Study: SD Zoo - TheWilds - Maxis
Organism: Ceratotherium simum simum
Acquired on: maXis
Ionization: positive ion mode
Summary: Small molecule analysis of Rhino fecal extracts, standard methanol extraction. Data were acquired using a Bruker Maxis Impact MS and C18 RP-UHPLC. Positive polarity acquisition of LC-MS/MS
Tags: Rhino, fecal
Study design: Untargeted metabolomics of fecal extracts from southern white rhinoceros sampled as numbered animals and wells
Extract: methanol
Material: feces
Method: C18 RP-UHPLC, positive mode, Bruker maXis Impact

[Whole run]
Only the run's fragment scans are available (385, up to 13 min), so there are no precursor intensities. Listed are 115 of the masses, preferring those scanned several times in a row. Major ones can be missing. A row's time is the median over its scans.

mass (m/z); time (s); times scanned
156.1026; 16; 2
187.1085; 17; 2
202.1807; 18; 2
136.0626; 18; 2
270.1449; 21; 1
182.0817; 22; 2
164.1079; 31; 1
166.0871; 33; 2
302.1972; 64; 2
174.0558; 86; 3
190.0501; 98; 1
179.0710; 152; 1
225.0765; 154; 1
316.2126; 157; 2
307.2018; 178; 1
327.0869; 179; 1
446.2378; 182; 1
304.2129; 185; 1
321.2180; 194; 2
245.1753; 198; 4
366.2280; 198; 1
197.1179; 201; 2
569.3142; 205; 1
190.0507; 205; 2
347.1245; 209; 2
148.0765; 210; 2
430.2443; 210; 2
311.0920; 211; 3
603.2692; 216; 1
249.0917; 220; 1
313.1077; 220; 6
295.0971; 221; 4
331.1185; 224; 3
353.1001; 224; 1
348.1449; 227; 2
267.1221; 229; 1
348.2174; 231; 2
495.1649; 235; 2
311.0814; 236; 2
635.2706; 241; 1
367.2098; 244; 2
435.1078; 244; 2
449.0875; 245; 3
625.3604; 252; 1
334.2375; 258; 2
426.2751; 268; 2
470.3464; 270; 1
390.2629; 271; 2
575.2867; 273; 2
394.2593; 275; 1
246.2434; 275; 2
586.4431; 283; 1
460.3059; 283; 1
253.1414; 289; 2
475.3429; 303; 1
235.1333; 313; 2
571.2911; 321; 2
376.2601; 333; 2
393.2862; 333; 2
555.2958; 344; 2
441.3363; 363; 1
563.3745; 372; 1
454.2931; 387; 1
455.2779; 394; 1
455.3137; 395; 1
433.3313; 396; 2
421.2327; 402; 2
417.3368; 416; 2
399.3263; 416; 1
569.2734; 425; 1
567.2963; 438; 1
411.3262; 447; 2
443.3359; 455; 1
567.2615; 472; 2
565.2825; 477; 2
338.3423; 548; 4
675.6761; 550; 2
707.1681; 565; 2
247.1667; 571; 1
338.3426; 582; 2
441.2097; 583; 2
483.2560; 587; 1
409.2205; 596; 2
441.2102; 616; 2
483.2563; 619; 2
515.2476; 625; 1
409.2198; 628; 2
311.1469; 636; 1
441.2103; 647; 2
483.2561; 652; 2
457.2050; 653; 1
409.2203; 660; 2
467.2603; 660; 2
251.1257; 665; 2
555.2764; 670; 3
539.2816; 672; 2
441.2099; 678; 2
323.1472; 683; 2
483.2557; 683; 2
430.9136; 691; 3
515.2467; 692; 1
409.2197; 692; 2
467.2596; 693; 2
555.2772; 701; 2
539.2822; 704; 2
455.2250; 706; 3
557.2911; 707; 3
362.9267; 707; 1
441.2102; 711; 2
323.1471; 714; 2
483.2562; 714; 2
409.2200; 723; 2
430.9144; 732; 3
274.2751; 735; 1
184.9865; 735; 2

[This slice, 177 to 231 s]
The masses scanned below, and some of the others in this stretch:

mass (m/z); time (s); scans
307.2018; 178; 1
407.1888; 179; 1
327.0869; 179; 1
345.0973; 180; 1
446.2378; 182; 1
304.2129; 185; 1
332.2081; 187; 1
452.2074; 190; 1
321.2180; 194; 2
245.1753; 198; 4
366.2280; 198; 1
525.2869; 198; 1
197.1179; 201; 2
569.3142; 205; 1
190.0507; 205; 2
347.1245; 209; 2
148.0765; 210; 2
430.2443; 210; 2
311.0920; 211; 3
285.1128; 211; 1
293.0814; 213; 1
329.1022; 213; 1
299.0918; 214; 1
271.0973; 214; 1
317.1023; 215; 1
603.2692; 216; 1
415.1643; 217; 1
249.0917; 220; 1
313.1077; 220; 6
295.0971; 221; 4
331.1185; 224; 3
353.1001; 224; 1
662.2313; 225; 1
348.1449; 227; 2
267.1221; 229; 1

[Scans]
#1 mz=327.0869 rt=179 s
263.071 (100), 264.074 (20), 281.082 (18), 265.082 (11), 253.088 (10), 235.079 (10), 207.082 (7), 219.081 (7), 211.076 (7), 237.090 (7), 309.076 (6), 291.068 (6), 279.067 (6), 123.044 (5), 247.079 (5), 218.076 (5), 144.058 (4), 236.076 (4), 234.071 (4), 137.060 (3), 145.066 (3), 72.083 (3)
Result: C18H15O6+; most likely C18H14O6 as [M+H]+. No structure assigned. Confidence 0.84.
Peak assignments:
207.082 C15H11O+
211.076 C14H11O2+
219.081 C16H11O+
235.079 C16H11O2+ (C2H4O4 lost)
237.090 C16H13O2+ (C2H2O4 lost)
247.079 C17H11O2+ (CH4O4 lost)
253.088 C16H13O3+ (C2H2O3 lost)
263.071 C17H11O3+ (CH2O2 + H2O lost)
279.067 C17H11O4+ (CH4O2 lost)
281.082 C17H13O4+ (CH2O2 lost)
291.068 C18H11O4+ (2 H2O lost)
309.076 C18H13O5+ (H2O lost)

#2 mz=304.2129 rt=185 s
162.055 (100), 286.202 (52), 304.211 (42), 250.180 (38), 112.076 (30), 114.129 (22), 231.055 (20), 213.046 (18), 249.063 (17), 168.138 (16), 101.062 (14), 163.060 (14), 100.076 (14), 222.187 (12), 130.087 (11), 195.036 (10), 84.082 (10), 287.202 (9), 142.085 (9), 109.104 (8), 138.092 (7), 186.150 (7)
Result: C15H30NO5+; most likely C15H29NO5 as [M+H]+. No structure assigned. Confidence 0.94.
Peak assignments:
84.082 C5H10N+
100.076 C5H10NO+
101.062 C5H9O2+
112.076 C6H10NO+
114.129 C7H16N+
130.087 C6H12NO2+
138.092 C8H12NO+
142.085 C7H12NO2+
168.138 C10H18NO+
186.150 C10H20NO2+
222.187 C14H24NO+
250.180 C15H24NO2+ (3 H2O lost)
286.202 C15H28NO4+ (H2O lost)
304.211 C15H30NO5+ precursor
Ranked candidates for C15H29NO5 [M+H]+:
O=C(O)CCCCCCCC(O)CNCCCCC(=O)O (in silico) (11%)
none of these (89%)

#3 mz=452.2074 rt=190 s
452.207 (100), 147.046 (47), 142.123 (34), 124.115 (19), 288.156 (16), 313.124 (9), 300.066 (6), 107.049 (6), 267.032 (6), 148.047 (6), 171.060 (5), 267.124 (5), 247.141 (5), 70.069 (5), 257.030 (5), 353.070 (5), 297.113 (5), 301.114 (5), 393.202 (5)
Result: Ion formula probably C26H30NO6+. Confidence 0.58.
Peak assignments:
107.049 C7H7O+
142.123 C8H16NO+
147.046 C9H7O2+
267.124 C14H19O5+
297.113 C18H17O4+
452.207 C26H30NO6+ precursor

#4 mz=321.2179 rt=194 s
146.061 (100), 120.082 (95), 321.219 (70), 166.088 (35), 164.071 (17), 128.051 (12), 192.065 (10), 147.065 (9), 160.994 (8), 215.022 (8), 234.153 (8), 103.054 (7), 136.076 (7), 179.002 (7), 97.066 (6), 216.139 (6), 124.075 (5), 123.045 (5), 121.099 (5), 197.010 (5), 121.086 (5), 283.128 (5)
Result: Ion formula probably C18H29N2O3+. Confidence 0.57.
Peak assignments:
97.066 C6H9O+
103.054 C8H7+
120.082 C8H10N+
121.099 C4H13N2O2+
124.075 C7H10NO+
128.051 C9H6N+
136.076 C8H10NO+
146.061 C9H8NO+
164.071 C9H10NO2+
166.088 C9H12NO2+
192.065 C10H10NO3+
216.139 C14H18NO+
234.153 C14H20NO2+ (C4H9NO lost)
321.219 C18H29N2O3+ precursor
Ranked candidates for C18H28N2O3 [M+H]+:
2-(octylcarbamoylamino)-3-phenylpropanoic acid, CCCCCCCCNC(=O)NC(Cc1ccccc1)C(=O)O (6%)
NCCCCCCCCC(=O)NC(Cc1ccccc1)C(=O)O (in silico) (4%)
none of these (90%)

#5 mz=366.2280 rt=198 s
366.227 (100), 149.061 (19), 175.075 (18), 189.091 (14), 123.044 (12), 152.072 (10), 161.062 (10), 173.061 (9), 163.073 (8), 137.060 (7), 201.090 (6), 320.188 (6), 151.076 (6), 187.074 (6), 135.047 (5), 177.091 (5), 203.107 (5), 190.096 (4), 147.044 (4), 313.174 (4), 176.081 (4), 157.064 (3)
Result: C20H32NO5+; most likely C20H31NO5 as [M+H]+. No structure assigned. Confidence 0.79.
Peak assignments:
147.044 C9H7O2+
149.061 C9H9O2+
151.076 C9H11O2+
152.072 C8H10NO2+
161.062 C10H9O2+
173.061 C11H9O2+
175.075 C11H11O2+
177.091 C11H13O2+
189.091 C12H13O2+
201.090 C13H13O2+
203.107 C13H15O2+
320.188 C18H26NO4+ (C2H6O lost)
366.227 C20H32NO5+ precursor

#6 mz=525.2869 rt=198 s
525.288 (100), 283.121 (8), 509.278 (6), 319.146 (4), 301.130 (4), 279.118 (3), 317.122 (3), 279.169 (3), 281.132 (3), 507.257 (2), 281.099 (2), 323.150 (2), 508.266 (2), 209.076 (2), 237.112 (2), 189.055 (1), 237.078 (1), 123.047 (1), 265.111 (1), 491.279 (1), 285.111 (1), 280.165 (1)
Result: Ion formula probably C22H46NaO12+. This ion alone may not settle the call.

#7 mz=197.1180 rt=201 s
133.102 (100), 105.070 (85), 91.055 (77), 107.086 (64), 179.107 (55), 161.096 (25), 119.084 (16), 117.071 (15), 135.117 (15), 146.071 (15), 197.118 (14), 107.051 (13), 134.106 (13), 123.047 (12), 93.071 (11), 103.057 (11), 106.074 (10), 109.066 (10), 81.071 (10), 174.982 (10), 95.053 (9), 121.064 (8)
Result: Neutral formula C11H16O3 ([M+H]+); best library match Loliolide, SMILES CC1(C)CC(O)CC2(C)OC(=O)C=C12. No standard was run, so an isomer is possible. Compound class: Organoheterocyclic compounds / Benzofurans.
Peak assignments:
81.071 C6H9+
91.055 C7H7+
93.071 C7H9+
103.057 C8H7+
105.070 C8H9+ (C3H8O3 lost)
107.051 C7H7O+ (C4H10O2 lost)
107.086 C8H11+ (C3H6O3 lost)
109.066 C7H9O+ (C4H8O2 lost)
117.071 C9H9+
121.064 C8H9O+ (C3H8O2 lost)
133.102 C10H13+ (CH2O2 + H2O lost)
135.117 C10H15+ (CH2O3 lost)
161.096 C11H13O+ (2 H2O lost)
179.107 C11H15O2+ (H2O lost)
197.118 C11H17O3+ precursor

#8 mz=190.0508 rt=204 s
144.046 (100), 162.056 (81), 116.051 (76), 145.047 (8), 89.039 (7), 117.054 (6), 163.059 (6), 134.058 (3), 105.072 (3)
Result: [M+H]+ of Kynurenic acid (C10H7NO3); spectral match. O=C(O)c1cc(=O)c2ccccc2[nH]1 A positional isomer or stereoisomer could give the same spectrum. Compound class: Quinolines and derivatives.
Peak assignments:
89.039 C7H5+
116.051 C8H6N+ (C2H2O3 lost)
144.046 C9H6NO+ (CH2O2 lost)
162.056 C9H8NO2+ (CO lost)

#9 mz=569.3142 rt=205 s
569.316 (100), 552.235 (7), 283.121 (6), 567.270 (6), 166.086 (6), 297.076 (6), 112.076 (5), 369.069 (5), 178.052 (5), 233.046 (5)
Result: The ion is C24H50NaO13+. This ion alone may not settle the call.

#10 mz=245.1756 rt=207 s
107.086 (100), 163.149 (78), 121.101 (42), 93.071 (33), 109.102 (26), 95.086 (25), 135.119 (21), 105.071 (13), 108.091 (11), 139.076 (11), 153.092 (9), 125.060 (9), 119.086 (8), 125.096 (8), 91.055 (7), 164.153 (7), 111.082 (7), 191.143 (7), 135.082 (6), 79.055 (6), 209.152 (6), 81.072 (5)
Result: C13H25O4+; most likely C13H24O4 as [M+H]+. No structure assigned. Confidence 0.95. Likely class: Prenol lipids.
Peak assignments:
79.055 C6H7+
81.072 C6H9+
91.055 C7H7+
93.071 C7H9+
95.086 C7H11+
105.071 C8H9+
107.086 C8H11+
109.102 C8H13+
111.082 C7H11O+
119.086 C9H11+
121.101 C9H13+
125.060 C7H9O2+
125.096 C8H13O+
135.119 C10H15+
163.149 C12H19+
191.143 C13H19O+ (3 H2O lost)

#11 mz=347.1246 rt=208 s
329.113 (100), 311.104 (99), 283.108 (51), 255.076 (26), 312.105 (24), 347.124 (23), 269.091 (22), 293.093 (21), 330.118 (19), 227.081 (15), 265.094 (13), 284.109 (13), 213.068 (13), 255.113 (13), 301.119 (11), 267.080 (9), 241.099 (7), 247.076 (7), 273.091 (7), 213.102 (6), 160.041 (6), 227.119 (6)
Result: C17H19N2O6+; most likely C17H18N2O6 as [M+H]+. No structure assigned. Confidence 0.94.
Peak assignments:
160.041 C9H6NO2+
213.068 C12H9N2O2+
213.102 C13H13N2O+
227.119 C14H15N2O+
241.099 C14H13N2O2+
255.076 C14H11N2O3+ (C3H8O3 lost)
255.113 C15H15N2O2+ (C2H4O4 lost)
267.080 C15H11N2O3+
273.091 C14H13N2O4+ (C3H6O2 lost)
283.108 C16H15N2O3+ (CH2O2 + H2O lost)
293.093 C17H13N2O3+ (3 H2O lost)
301.119 C16H17N2O4+ (CH2O2 lost)
311.104 C17H15N2O4+ (2 H2O lost)
329.113 C17H17N2O5+ (H2O lost)
347.124 C17H19N2O6+ precursor

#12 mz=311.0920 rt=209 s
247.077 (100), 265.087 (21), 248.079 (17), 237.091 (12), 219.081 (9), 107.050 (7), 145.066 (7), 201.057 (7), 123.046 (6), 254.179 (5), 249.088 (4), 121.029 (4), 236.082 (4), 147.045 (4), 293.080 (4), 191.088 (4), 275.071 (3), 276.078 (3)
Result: C18H15O5+; most likely C18H14O5 as [M+H]+. No structure assigned. Confidence 0.86.
Peak assignments:
107.050 C7H7O+
121.029 C7H5O2+
145.066 C10H9O+
201.057 C12H9O3+
219.081 C16H11O+ (C2H4O4 lost)
237.091 C16H13O2+ (C2H2O3 lost)
247.077 C17H11O2+ (CH2O2 + H2O lost)
265.087 C17H13O3+ (CH2O2 lost)

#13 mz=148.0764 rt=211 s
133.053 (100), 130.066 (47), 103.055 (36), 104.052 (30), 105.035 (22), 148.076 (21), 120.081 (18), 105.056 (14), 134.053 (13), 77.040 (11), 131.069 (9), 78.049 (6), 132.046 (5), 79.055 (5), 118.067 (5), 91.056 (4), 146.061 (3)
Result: Putatively 3-methyl-2-oxindole (C9H9NO, [M+H]+): CC1C(=O)Nc2ccccc21 The spectrum does not separate it from Cc1c(O)[nH]c2ccccc12.
Peak assignments:
77.040 C6H5+ (C3H5NO lost)
79.055 C6H7+ (C3H3NO lost)
91.056 C7H7+ (C2H3NO lost)
103.055 C8H7+ (CH3NO lost)
105.035 C7H5O+ (C2H5N lost)
118.067 C8H8N+ (CH2O lost)
120.081 C8H10N+ (CO lost)
130.066 C9H8N+ (H2O lost)
148.076 C9H10NO+ precursor

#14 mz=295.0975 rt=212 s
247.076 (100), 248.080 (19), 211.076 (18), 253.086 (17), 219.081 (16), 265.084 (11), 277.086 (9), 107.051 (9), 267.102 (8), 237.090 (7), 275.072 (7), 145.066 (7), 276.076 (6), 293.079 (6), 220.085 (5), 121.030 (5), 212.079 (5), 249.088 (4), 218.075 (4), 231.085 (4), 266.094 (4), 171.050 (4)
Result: The ion is C18H15O4+. Confidence 0.99.
Peak assignments:
107.051 C7H7O+
121.030 C7H5O2+
145.066 C10H9O+
211.076 C14H11O2+ (C4H4O2 lost)
219.081 C16H11O+ (C2H4O3 lost)
247.076 C17H11O2+ (CH4O2 lost)
253.086 C16H13O3+ (C2H2O lost)
267.102 C17H15O3+ (CO lost)
277.086 C18H13O3+ (H2O lost)

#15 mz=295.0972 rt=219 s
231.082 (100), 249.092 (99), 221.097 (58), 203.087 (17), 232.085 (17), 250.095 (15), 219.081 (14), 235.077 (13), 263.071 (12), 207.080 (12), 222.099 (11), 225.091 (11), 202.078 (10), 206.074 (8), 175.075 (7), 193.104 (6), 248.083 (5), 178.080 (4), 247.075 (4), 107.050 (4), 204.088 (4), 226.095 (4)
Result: The ion is C18H15O4+. Confidence 1.00.
Peak assignments:
175.075 C11H11O2+
193.104 C15H13+
203.087 C16H11+ (C2H4O4 lost)
207.080 C15H11O+ (C3H4O3 lost)
219.081 C16H11O+ (C2H4O3 lost)
221.097 C16H13O+ (C2H2O3 lost)
225.091 C15H13O2+ (C3H2O2 lost)
231.082 C17H11O+ (CH2O2 + H2O lost)
235.077 C16H11O2+ (C2H4O2 lost)
249.092 C17H13O2+ (CH2O2 lost)
263.071 C17H11O3+ (CH4O lost)

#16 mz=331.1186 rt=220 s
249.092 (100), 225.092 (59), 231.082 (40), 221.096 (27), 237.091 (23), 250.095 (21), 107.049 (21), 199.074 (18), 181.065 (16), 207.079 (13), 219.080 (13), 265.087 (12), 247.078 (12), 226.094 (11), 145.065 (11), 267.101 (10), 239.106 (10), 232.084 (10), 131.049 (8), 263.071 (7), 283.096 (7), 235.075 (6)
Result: C18H19O6+; most likely C18H18O6 as [M+H]+. No structure assigned. Confidence 0.95.
Peak assignments:
107.049 C7H7O+
131.049 C9H7O+
145.065 C10H9O+
181.065 C13H9O+
199.074 C13H11O2+
219.080 C16H11O+
221.096 C16H13O+
225.092 C15H13O2+
231.082 C17H11O+
235.075 C16H11O2+
237.091 C16H13O2+ (C2H6O4 lost)
239.106 C16H15O2+ (C2H4O4 lost)
247.078 C17H11O2+
249.092 C17H13O2+
263.071 C17H11O3+
265.087 C17H13O3+
267.101 C17H15O3+ (CH2O2 + H2O lost)
283.096 C17H15O4+ (CH4O2 lost)

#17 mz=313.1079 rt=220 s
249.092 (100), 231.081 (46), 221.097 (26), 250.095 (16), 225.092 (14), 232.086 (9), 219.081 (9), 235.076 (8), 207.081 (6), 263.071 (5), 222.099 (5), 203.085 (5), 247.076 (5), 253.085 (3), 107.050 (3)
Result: Comes out with scan 16, and the two masses fit one molecule, C18H18O6, as [M+H]+ there and [M+H-H2O]+ here. That would make the ion C18H17O5+.
Peak assignments:
203.085 C16H11+
207.081 C15H11O+
219.081 C16H11O+ (C2H6O4 lost)
221.097 C16H13O+ (C2H4O4 lost)
225.092 C15H13O2+ (C3H4O3 lost)
231.081 C17H11O+
235.076 C16H11O2+ (C2H6O3 lost)
247.076 C17H11O2+
249.092 C17H13O2+ (CH2O2 + H2O lost)
263.071 C17H11O3+

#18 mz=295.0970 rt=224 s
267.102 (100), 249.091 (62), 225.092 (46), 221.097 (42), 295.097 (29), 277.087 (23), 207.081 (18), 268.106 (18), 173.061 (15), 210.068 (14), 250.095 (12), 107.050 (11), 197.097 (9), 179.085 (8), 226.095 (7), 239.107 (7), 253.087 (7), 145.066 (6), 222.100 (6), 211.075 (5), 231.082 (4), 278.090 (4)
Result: Comes out with scan 16, and the two masses fit one molecule, C18H18O6, as [M+H]+ there and [M+H-2H2O]+ here. The ion is then C18H15O4+.
Peak assignments:
107.050 C7H7O+
145.066 C10H9O+
173.061 C11H9O2+
179.085 C14H11+
197.097 C14H13O+ (C4H2O3 lost)
207.081 C15H11O+ (C3H4O3 lost)
211.075 C14H11O2+ (C4H4O2 lost)
221.097 C16H13O+ (C2H2O3 lost)
225.092 C15H13O2+ (C3H2O2 lost)
231.082 C17H11O+ (CH2O2 + H2O lost)
239.107 C16H15O2+ (C2O2 lost)
249.091 C17H13O2+ (CH2O2 lost)
253.087 C16H13O3+ (C2H2O lost)
267.102 C17H15O3+ (CO lost)
277.087 C18H13O3+ (H2O lost)
295.097 C18H15O4+ precursor

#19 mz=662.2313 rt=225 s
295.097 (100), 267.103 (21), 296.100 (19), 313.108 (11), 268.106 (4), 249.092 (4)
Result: Tentative formulas, best first: C28H40NO17+, score 0.52. The first would be C28H36O17 as [M+NH4]+. If C28H40NO17+: assigned ions: 313.108 C18H17O5+, 295.097 C18H15O4+, 267.103 C17H15O3+.

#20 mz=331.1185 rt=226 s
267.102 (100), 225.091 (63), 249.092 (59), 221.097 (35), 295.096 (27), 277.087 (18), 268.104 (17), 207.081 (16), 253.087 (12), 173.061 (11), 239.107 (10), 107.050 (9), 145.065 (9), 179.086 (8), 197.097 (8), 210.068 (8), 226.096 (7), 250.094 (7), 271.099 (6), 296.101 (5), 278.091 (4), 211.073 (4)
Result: C18H19O6+; most likely C18H18O6 as [M+H]+. No structure assigned. Confidence 1.00.
Peak assignments:
107.050 C7H7O+
145.065 C10H9O+
173.061 C11H9O2+
179.086 C14H11+
197.097 C14H13O+
207.081 C15H11O+
221.097 C16H13O+
225.091 C15H13O2+
239.107 C16H15O2+ (C2H4O4 lost)
249.092 C17H13O2+
253.087 C16H13O3+ (C2H6O3 lost)
267.102 C17H15O3+ (CH2O2 + H2O lost)
271.099 C16H15O4+ (C2H4O2 lost)
277.087 C18H13O3+ (3 H2O lost)
295.096 C18H15O4+ (2 H2O lost)

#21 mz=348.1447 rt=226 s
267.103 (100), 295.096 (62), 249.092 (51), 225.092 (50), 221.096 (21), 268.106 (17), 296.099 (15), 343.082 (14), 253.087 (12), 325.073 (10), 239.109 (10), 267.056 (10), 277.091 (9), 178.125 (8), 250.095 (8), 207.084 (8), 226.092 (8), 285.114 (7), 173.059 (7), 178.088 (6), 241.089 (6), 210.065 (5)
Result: Comes out with scan 16, and together they fit one molecule, C18H18O6, as [M+H]+ there and [M+NH4]+ here. So this ion is probably C18H22NO6+.
Peak assignments:
173.059 C11H9O2+
178.088 C10H12NO2+
178.125 C11H16NO+
207.084 C15H11O+
221.096 C16H13O+
225.092 C15H13O2+
239.109 C16H15O2+
241.089 C15H13O3+
249.092 C17H13O2+
253.087 C16H13O3+
267.103 C17H15O3+
277.091 C18H13O3+
285.114 C17H17O4+ (CH5NO2 lost)
295.096 C18H15O4+ (2 H2O + NH3 lost)

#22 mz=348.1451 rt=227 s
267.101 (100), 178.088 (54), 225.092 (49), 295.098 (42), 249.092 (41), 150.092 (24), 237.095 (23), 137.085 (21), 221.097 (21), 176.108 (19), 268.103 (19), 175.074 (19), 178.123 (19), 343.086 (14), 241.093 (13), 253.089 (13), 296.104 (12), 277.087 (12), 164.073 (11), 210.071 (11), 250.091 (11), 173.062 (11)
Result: Appears at about the same time as scan 16, and the two masses fit one molecule, C18H18O6, as [M+H]+ there and [M+NH4]+ here. So this ion is probably C18H22NO6+.
Peak assignments:
150.092 C9H12NO+
164.073 C9H10NO2+
173.062 C11H9O2+
176.108 C11H14NO+
178.088 C10H12NO2+
178.123 C11H16NO+
221.097 C16H13O+
225.092 C15H13O2+
237.095 C16H13O2+
249.092 C17H13O2+
253.089 C16H13O3+
267.101 C17H15O3+
277.087 C18H13O3+
295.098 C18H15O4+ (2 H2O + NH3 lost)

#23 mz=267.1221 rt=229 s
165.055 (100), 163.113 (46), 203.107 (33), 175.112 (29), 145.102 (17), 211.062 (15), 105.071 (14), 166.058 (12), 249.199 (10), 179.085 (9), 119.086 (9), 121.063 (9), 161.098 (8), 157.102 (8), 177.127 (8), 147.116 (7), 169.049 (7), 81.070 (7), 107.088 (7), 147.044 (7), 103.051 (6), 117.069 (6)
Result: Ion formula probably C12H20NaO5+. This spectrum alone may not be enough to confirm it. Confidence 0.59.
Peak assignments:
105.071 C8H9+
107.088 C8H11+
119.086 C9H11+
121.063 C6H10NaO+
145.102 C11H13+
161.098 C11H13O+
163.113 C11H15O+
165.055 C9H9O3+
175.112 C12H15O+
203.107 C11H16NaO2+ (CH2O2 + H2O lost)

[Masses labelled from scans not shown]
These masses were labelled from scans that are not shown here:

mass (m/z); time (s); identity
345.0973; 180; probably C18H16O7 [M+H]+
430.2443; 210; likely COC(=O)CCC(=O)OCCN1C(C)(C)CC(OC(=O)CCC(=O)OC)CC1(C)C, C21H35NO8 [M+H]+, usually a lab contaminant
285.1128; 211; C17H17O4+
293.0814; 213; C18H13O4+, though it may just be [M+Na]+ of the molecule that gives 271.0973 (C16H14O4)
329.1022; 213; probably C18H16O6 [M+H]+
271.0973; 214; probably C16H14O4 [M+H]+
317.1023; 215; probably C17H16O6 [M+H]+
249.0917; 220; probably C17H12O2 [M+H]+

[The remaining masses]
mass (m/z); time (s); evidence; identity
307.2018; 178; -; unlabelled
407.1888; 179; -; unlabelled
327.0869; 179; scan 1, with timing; probably [M+H-H2O]+ of the molecule that gives 345.0973 (C18H16O7)
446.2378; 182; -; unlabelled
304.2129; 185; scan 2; probably C15H29NO5 [M+H]+
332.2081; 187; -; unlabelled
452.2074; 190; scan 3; tentatively C26H30NO6+
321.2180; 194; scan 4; tentatively C18H29N2O3+
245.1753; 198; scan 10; probably C13H24O4 [M+H]+
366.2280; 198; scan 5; probably C20H31NO5 [M+H]+
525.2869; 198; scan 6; tentatively C22H46NaO12+
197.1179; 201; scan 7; putatively Loliolide, C11H16O3 [M+H]+
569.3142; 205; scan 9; probably C24H50NaO13+
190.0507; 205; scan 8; putatively Kynurenic acid, C10H7NO3 [M+H]+
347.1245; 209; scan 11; probably C17H18N2O6 [M+H]+
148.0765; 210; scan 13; putatively 3-methyl-2-oxindole or an isomer, C9H9NO [M+H]+
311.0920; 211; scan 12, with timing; probably [M+H-H2O]+ of the molecule that gives 329.1022 (C18H16O6)
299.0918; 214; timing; probably [M+H-H2O]+ of the molecule that gives 317.1023 (C17H16O6)
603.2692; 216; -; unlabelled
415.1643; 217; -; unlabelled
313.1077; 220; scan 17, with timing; probably [M+H-H2O]+ of the molecule that gives 331.1185 (C18H18O6)
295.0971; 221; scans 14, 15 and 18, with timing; probably [M+H-2H2O]+ of the molecule that gives 331.1185 (C18H18O6)
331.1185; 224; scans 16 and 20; probably C18H18O6 [M+H]+
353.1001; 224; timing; probably [M+Na]+ of the molecule that gives 331.1185 (C18H18O6)
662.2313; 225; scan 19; unlabelled
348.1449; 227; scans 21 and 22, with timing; probably [M+NH4]+ of the molecule that gives 331.1185 (C18H18O6)
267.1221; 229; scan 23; tentatively C12H20NaO5+

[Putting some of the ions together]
- At 180 s, 2 masses probably come from one molecule, C18H16O7: 345.0973 [M+H]+ and 327.0869 [M+H-H2O]+.
- At 213 s, 2 masses probably come from one molecule, C18H16O6: 329.1022 [M+H]+ and 311.0920 [M+H-H2O]+.
- At 215 s, 2 masses probably come from one molecule, C17H16O6: 317.1023 [M+H]+ and 299.0918 [M+H-H2O]+.
- At 224 s, 5 masses probably come from one molecule, C18H18O6: 331.1185 [M+H]+, 353.1001 [M+Na]+, 348.1449 [M+NH4]+, 313.1077 [M+H-H2O]+ and 295.0971 [M+H-2H2O]+.